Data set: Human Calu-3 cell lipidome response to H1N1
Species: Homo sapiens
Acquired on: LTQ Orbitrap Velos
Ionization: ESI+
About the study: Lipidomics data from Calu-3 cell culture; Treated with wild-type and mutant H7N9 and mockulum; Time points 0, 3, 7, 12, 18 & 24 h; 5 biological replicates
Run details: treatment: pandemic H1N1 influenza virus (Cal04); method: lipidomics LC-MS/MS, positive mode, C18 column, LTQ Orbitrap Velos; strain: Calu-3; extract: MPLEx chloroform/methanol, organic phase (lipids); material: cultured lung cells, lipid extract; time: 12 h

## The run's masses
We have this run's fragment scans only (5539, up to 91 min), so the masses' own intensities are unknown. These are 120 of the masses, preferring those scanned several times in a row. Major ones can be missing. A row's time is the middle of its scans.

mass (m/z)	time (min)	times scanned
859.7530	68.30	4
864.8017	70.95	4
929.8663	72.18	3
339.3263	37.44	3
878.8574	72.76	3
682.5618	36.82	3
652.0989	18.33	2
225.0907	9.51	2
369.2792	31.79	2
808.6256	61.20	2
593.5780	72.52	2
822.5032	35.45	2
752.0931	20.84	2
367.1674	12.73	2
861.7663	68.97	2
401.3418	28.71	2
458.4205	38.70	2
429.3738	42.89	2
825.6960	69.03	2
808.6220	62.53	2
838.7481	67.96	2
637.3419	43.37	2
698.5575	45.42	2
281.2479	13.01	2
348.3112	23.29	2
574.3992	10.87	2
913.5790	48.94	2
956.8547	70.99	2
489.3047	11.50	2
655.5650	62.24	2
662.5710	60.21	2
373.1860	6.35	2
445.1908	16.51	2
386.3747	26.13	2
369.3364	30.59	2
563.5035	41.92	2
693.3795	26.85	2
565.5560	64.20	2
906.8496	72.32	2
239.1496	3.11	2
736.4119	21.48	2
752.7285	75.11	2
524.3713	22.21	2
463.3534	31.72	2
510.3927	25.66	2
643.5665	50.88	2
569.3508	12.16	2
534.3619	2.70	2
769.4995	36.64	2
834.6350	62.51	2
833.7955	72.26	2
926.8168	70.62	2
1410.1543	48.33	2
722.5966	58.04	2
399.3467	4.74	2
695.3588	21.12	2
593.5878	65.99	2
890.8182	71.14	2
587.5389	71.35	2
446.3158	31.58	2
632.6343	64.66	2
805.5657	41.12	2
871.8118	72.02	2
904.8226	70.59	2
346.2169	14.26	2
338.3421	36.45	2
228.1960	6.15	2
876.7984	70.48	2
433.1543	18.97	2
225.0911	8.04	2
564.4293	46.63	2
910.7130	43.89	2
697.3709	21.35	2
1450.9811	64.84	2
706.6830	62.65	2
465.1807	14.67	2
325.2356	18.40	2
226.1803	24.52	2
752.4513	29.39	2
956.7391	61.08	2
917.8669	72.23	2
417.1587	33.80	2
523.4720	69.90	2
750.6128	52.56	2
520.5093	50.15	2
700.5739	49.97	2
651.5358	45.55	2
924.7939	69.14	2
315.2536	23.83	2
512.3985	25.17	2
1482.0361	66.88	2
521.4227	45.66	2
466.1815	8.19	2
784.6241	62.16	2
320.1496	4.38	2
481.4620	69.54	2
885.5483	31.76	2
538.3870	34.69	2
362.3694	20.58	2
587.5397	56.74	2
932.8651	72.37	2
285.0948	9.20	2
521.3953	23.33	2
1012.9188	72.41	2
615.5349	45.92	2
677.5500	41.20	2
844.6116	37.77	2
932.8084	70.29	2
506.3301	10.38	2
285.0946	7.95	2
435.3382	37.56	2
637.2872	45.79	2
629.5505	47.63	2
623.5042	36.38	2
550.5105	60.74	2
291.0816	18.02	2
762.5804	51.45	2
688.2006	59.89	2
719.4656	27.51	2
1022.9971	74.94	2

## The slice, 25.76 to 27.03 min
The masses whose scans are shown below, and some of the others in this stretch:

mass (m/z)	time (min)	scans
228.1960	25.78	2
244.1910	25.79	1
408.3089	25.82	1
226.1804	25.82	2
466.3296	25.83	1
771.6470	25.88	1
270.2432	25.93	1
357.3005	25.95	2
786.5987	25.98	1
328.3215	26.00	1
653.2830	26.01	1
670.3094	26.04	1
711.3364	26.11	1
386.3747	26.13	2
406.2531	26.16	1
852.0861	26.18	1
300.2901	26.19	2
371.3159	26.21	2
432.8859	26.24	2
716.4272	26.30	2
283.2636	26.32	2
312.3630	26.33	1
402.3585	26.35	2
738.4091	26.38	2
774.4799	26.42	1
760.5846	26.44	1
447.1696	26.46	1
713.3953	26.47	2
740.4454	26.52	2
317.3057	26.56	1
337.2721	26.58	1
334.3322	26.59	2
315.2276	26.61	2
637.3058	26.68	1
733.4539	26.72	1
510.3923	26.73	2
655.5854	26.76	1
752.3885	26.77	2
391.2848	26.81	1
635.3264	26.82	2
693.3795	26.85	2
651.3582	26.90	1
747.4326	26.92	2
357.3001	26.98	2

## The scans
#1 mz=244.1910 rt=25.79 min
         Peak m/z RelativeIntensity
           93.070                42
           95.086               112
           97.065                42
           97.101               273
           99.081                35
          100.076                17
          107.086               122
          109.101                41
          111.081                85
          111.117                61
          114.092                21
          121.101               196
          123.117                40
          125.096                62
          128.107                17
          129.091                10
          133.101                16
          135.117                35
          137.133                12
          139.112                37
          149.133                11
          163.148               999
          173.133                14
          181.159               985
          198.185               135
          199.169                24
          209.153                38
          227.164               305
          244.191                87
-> Ion formula C13H26NO3+; adduct and structure open. (p = 1.00).
Peaks:
93.070 = C7H9+
95.086 = C7H11+ loss of C6H15NO3
97.065 = C6H9O+ loss of C7H17NO2
97.101 = C7H13+ loss of C6H13NO3
107.086 = C8H11+
109.101 = C8H13+ loss of C5H13NO3
111.081 = C7H11O+ loss of C6H15NO2
111.117 = C8H15+ loss of C5H11NO3
121.101 = C9H13+
123.117 = C9H15+ loss of C4H11NO3
125.096 = C8H13O+ loss of C5H13NO2
163.148 = C12H19+
181.159 = C12H21O+ loss of CH5NO2
198.185 = C12H24NO+ loss of CH2O2
227.164 = C13H23O3+ loss of NH3
244.191 = precursor

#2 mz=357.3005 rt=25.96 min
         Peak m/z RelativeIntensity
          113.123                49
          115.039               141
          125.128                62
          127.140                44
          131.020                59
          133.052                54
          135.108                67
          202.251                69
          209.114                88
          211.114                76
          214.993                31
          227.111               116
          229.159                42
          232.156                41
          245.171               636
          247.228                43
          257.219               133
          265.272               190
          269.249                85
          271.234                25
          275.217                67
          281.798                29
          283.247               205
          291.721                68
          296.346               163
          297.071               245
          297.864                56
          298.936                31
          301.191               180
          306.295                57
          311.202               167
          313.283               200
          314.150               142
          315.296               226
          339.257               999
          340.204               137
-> Tentative composition C21H41O4+. Some main peaks are unassigned, so the spectrum may be mixed.

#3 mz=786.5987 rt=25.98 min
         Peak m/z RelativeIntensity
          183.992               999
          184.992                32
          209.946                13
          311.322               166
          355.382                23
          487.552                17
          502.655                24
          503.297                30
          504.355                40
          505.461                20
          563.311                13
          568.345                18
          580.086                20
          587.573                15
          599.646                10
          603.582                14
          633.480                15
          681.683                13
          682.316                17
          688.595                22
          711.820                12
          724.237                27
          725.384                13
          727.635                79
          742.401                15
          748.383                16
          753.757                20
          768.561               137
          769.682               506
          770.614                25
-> Tentative composition C44H85NO8P+. This scan alone may not settle the call. (p = 0.68).
Peaks:
183.992 = C7H5O4P+•

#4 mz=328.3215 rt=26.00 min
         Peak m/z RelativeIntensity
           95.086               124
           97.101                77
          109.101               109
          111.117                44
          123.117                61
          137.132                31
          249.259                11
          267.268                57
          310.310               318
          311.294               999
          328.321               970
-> Likely NAE 18:0, CCCCCCCCCCCCCCCCCC(=O)NCCO or a close isomer (C20H41NO2, [M+H]+). (p = 0.70). Class: Organonitrogen compounds.
Peaks:
95.086 = C7H11+
97.101 = C7H13+
109.101 = C8H13+
111.117 = C8H15+
123.117 = C9H15+
267.268 = C18H35O+ loss of C2H7NO
310.310 = C20H40NO+ loss of H2O
311.294 = C20H39O2+ loss of NH3
328.321 = precursor

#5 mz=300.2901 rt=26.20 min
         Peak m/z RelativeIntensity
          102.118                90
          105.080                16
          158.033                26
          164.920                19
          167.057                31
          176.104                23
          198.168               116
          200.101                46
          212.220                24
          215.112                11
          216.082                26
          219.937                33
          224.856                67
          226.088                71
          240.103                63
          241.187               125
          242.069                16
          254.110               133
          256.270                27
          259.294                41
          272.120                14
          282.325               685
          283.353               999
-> Ion formula C18H38NO2+; adduct and structure open. Some main peaks are unassigned, so the spectrum may be mixed.

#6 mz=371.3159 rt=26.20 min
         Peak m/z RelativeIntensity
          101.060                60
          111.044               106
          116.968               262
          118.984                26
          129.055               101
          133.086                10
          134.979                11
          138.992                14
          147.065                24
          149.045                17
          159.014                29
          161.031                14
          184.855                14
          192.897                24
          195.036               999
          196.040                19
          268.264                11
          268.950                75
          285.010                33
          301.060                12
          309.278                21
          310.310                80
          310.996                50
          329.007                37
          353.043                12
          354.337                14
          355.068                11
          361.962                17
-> Ion formula C22H43O4+; adduct and structure open. Some main peaks are unassigned, so the spectrum may be mixed.

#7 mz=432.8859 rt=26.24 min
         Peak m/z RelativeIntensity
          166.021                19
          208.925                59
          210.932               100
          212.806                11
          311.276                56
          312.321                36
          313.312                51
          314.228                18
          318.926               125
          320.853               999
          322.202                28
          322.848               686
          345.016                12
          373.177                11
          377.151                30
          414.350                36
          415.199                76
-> Likely inorganic or metal-containing ion. This scan alone may not settle the call. (p = 0.78)

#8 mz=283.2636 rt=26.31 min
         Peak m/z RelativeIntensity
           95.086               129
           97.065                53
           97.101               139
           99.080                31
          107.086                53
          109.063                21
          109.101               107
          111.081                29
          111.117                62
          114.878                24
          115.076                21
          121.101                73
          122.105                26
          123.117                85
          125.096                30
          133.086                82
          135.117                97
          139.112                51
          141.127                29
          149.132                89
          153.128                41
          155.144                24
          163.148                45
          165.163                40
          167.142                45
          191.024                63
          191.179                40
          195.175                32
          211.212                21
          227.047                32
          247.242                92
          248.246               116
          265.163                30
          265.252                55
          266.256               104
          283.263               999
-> Ion formula C18H35O2+; adduct and structure open. (p = 1.00).
Peaks:
95.086 = C7H11+ loss of C11H24O2
97.065 = C6H9O+ loss of C12H26O
97.101 = C7H13+ loss of C11H22O2
99.080 = C6H11O+ loss of C12H24O
107.086 = C8H11+
109.101 = C8H13+ loss of C10H22O2
111.081 = C7H11O+ loss of C11H24O
111.117 = C8H15+ loss of C10H20O2
115.076 = C6H11O2+ loss of C12H24
121.101 = C9H13+
123.117 = C9H15+ loss of C9H20O2
125.096 = C8H13O+ loss of C10H22O
135.117 = C10H15+
139.112 = C9H15O+ loss of C9H20O
141.127 = C9H17O+ loss of C9H18O
149.132 = C11H17+
153.128 = C10H17O+ loss of C8H18O
155.144 = C10H19O+ loss of C8H16O
167.142 = C11H19O+ loss of C7H16O
195.175 = C13H23O+ loss of C5H12O
247.242 = C18H31+ loss of 2 H2O
265.252 = C18H33O+ loss of H2O
283.263 = precursor

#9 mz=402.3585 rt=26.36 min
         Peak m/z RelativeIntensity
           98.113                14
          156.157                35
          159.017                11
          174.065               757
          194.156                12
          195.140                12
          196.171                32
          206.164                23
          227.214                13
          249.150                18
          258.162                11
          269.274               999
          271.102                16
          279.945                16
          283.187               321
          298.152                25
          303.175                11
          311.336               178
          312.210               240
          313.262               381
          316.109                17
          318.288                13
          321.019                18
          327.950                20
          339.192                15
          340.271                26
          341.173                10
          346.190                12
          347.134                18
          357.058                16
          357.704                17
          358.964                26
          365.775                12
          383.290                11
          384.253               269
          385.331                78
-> Ion formula C23H48NO4+; adduct and structure open. This scan alone may not settle the call. Some main peaks are unassigned, so the spectrum may be mixed.

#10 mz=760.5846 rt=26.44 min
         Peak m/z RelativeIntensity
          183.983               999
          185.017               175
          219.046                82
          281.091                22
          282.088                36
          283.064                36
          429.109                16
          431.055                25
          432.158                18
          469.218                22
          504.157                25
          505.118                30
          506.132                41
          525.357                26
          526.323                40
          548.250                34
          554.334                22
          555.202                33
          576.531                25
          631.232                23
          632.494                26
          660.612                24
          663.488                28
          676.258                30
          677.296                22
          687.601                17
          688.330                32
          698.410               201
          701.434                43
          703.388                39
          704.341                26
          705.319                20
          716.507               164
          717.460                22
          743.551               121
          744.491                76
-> Tentative composition C42H83NO8P+. This scan alone may not settle the call. Some main peaks are unassigned, so the spectrum may be mixed.

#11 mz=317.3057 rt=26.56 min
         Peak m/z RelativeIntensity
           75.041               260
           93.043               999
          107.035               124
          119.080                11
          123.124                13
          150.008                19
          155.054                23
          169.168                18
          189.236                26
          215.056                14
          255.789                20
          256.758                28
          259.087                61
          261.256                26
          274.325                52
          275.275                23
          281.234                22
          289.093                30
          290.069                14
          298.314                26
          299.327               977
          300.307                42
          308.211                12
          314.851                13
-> Tentative composition C19H41O3+. This scan alone may not settle the call. Some main peaks are unassigned, so the spectrum may be mixed.

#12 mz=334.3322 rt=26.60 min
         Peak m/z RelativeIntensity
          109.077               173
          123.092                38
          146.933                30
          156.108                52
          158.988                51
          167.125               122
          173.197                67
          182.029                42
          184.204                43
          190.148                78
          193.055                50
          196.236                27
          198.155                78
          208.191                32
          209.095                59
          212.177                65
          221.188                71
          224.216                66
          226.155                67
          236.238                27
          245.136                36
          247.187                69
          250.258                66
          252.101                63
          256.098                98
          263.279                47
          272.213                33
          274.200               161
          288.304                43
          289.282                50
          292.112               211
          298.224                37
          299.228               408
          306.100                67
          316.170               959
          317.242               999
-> Tentative composition C19H44NO3+. This scan alone may not settle the call. Some main peaks are unassigned, so the spectrum may be mixed.

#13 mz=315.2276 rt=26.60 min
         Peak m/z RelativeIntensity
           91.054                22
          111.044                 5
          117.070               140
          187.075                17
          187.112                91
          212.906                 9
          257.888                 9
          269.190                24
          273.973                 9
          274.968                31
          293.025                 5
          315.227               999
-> Low-mass fragments fit 91.054 C7H7+. Tentative formulas, best first: C16H31N2O4+, score 0.39. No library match.

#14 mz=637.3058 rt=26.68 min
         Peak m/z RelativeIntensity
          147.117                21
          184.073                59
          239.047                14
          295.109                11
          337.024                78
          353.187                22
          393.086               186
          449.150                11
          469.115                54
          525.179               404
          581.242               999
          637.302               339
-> Tentatively CC(C)(C)c1ccc(OP2(=O)OCC3(CO2)COP(=O)(Oc2ccc(C(C)(C)C)cc2C(C)(C)C)OC3)c(C(C)(C)C)c1 (C33H50O8P2, [M+H]+). This scan alone may not settle the call. (p = 0.55).
Peaks:
337.024 = C11H15O8P2+
393.086 = C15H23O8P2+
525.179 = C25H35O8P2+ loss of C8H16
581.242 = C29H43O8P2+ loss of C4H8
637.302 = precursor
Chance of each structure for C33H50O8P2 [M+H]+:
CC(C)(C)c1ccc(OP2(=O)OCC3(CO2)COP(=O)(Oc2ccc(C(C)(C)C)cc2C(C)(C)C)OC3)c(C(C)(C)C)c1 (55%)
none of these (45%)

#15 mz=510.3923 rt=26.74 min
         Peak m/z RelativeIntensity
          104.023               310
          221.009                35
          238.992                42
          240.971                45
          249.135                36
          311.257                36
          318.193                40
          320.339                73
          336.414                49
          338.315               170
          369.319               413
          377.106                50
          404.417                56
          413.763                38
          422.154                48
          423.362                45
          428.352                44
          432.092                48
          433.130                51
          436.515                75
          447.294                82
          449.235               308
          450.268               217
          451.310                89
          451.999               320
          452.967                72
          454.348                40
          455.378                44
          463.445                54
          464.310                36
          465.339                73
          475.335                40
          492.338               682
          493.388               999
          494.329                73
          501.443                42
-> Tentative composition C26H57NO6P+.

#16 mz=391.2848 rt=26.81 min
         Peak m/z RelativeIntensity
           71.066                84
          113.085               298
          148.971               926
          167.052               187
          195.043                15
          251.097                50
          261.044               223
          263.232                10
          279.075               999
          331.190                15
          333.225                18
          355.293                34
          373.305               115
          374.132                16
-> Tentative composition C24H39O4+. This scan alone may not settle the call. Some main peaks are unassigned, so the spectrum may be mixed.

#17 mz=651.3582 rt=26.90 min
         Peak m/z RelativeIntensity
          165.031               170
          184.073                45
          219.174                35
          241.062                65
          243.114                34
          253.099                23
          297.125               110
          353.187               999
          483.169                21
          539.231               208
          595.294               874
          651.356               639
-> Losses from the precursor: C4H8 to 595.294. Tentative formulas, best first: C35H57O7P2+, score 0.66. If right, neutral C35H56O7P2, [M+H]+. If C35H57O7P2+: assigned ions: 595.294 C31H49O7P2+, 539.231 C27H41O7P2+, 353.187 C19H30O4P+, 297.125 C15H22O4P+, 241.062 C11H14O4P+, 165.031 C5H10O4P+. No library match.

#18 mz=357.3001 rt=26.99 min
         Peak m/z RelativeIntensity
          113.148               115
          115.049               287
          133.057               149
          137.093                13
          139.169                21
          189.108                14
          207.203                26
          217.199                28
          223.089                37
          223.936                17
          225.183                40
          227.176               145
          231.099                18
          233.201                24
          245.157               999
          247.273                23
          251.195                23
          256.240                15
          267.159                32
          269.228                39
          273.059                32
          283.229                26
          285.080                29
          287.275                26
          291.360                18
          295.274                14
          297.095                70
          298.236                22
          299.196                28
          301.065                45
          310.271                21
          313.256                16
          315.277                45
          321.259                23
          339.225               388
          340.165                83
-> Ion formula C21H41O4+; adduct and structure open. This scan alone may not settle the call. Some main peaks are unassigned, so the spectrum may be mixed.

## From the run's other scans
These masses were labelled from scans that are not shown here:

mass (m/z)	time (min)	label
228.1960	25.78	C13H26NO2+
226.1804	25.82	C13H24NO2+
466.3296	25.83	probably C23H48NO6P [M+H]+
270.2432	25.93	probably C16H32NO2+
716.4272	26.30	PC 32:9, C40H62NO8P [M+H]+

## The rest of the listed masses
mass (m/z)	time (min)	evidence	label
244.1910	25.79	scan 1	C13H26NO3+
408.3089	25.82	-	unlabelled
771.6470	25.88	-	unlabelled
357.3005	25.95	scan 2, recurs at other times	tentatively C21H41O4+ (the spectrum may be mixed) (perhaps background, or a peak's tail)
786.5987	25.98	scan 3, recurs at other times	tentatively C44H85NO8P+ (perhaps background, or a peak's tail)
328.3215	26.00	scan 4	likely NAE 18:0 or an isomer, C20H41NO2 [M+H]+
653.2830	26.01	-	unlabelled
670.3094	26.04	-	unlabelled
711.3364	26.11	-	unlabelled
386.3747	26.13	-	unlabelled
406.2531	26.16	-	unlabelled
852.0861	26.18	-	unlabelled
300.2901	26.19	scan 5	probably C18H38NO2+ (the spectrum may be mixed)
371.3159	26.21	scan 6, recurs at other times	probably C22H43O4+ (the spectrum may be mixed) (perhaps background, or a peak's tail)
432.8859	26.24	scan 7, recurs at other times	probably an inorganic or metal-containing ion (perhaps background, or a peak's tail)
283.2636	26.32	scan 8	C18H35O2+
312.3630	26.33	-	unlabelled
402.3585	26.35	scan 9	probably C23H48NO4+ (the spectrum may be mixed)
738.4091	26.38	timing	probably [M+Na]+ of the molecule that gives 716.4272 (PC 32:9)
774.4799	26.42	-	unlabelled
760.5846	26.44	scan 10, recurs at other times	tentatively C42H83NO8P+ (the spectrum may be mixed) (perhaps background, or a peak's tail)
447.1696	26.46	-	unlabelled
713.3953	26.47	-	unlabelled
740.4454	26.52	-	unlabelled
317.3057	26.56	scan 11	tentatively C19H41O3+ (the spectrum may be mixed)
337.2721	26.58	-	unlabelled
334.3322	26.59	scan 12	tentatively C19H44NO3+ (the spectrum may be mixed)
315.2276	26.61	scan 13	unlabelled
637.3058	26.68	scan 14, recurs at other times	tentatively CC(C)(C)c1ccc(OP2(=O)OCC3(CO2)COP(=O)(Oc2ccc(C(C)(C)C)cc2C(C)(C)C)OC3)c(C(C)(C)C)c1, C33H50O8P2 [M+H]+, usually a lab contaminant (perhaps background, or a peak's tail)
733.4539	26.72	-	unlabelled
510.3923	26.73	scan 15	tentatively C26H57NO6P+
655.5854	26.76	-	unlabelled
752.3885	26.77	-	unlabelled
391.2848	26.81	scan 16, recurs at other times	tentatively C24H39O4+ (the spectrum may be mixed) (perhaps background, or a peak's tail)
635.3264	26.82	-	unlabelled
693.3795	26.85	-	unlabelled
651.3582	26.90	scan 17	unlabelled
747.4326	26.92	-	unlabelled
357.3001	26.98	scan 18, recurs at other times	probably C21H41O4+ (the spectrum may be mixed) (perhaps background, or a peak's tail)

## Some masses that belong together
- At 26.30 min, 2 masses probably come from one molecule, PC 32:9 (C40H62NO8P): 716.4272 [M+H]+ and 738.4091 [M+Na]+.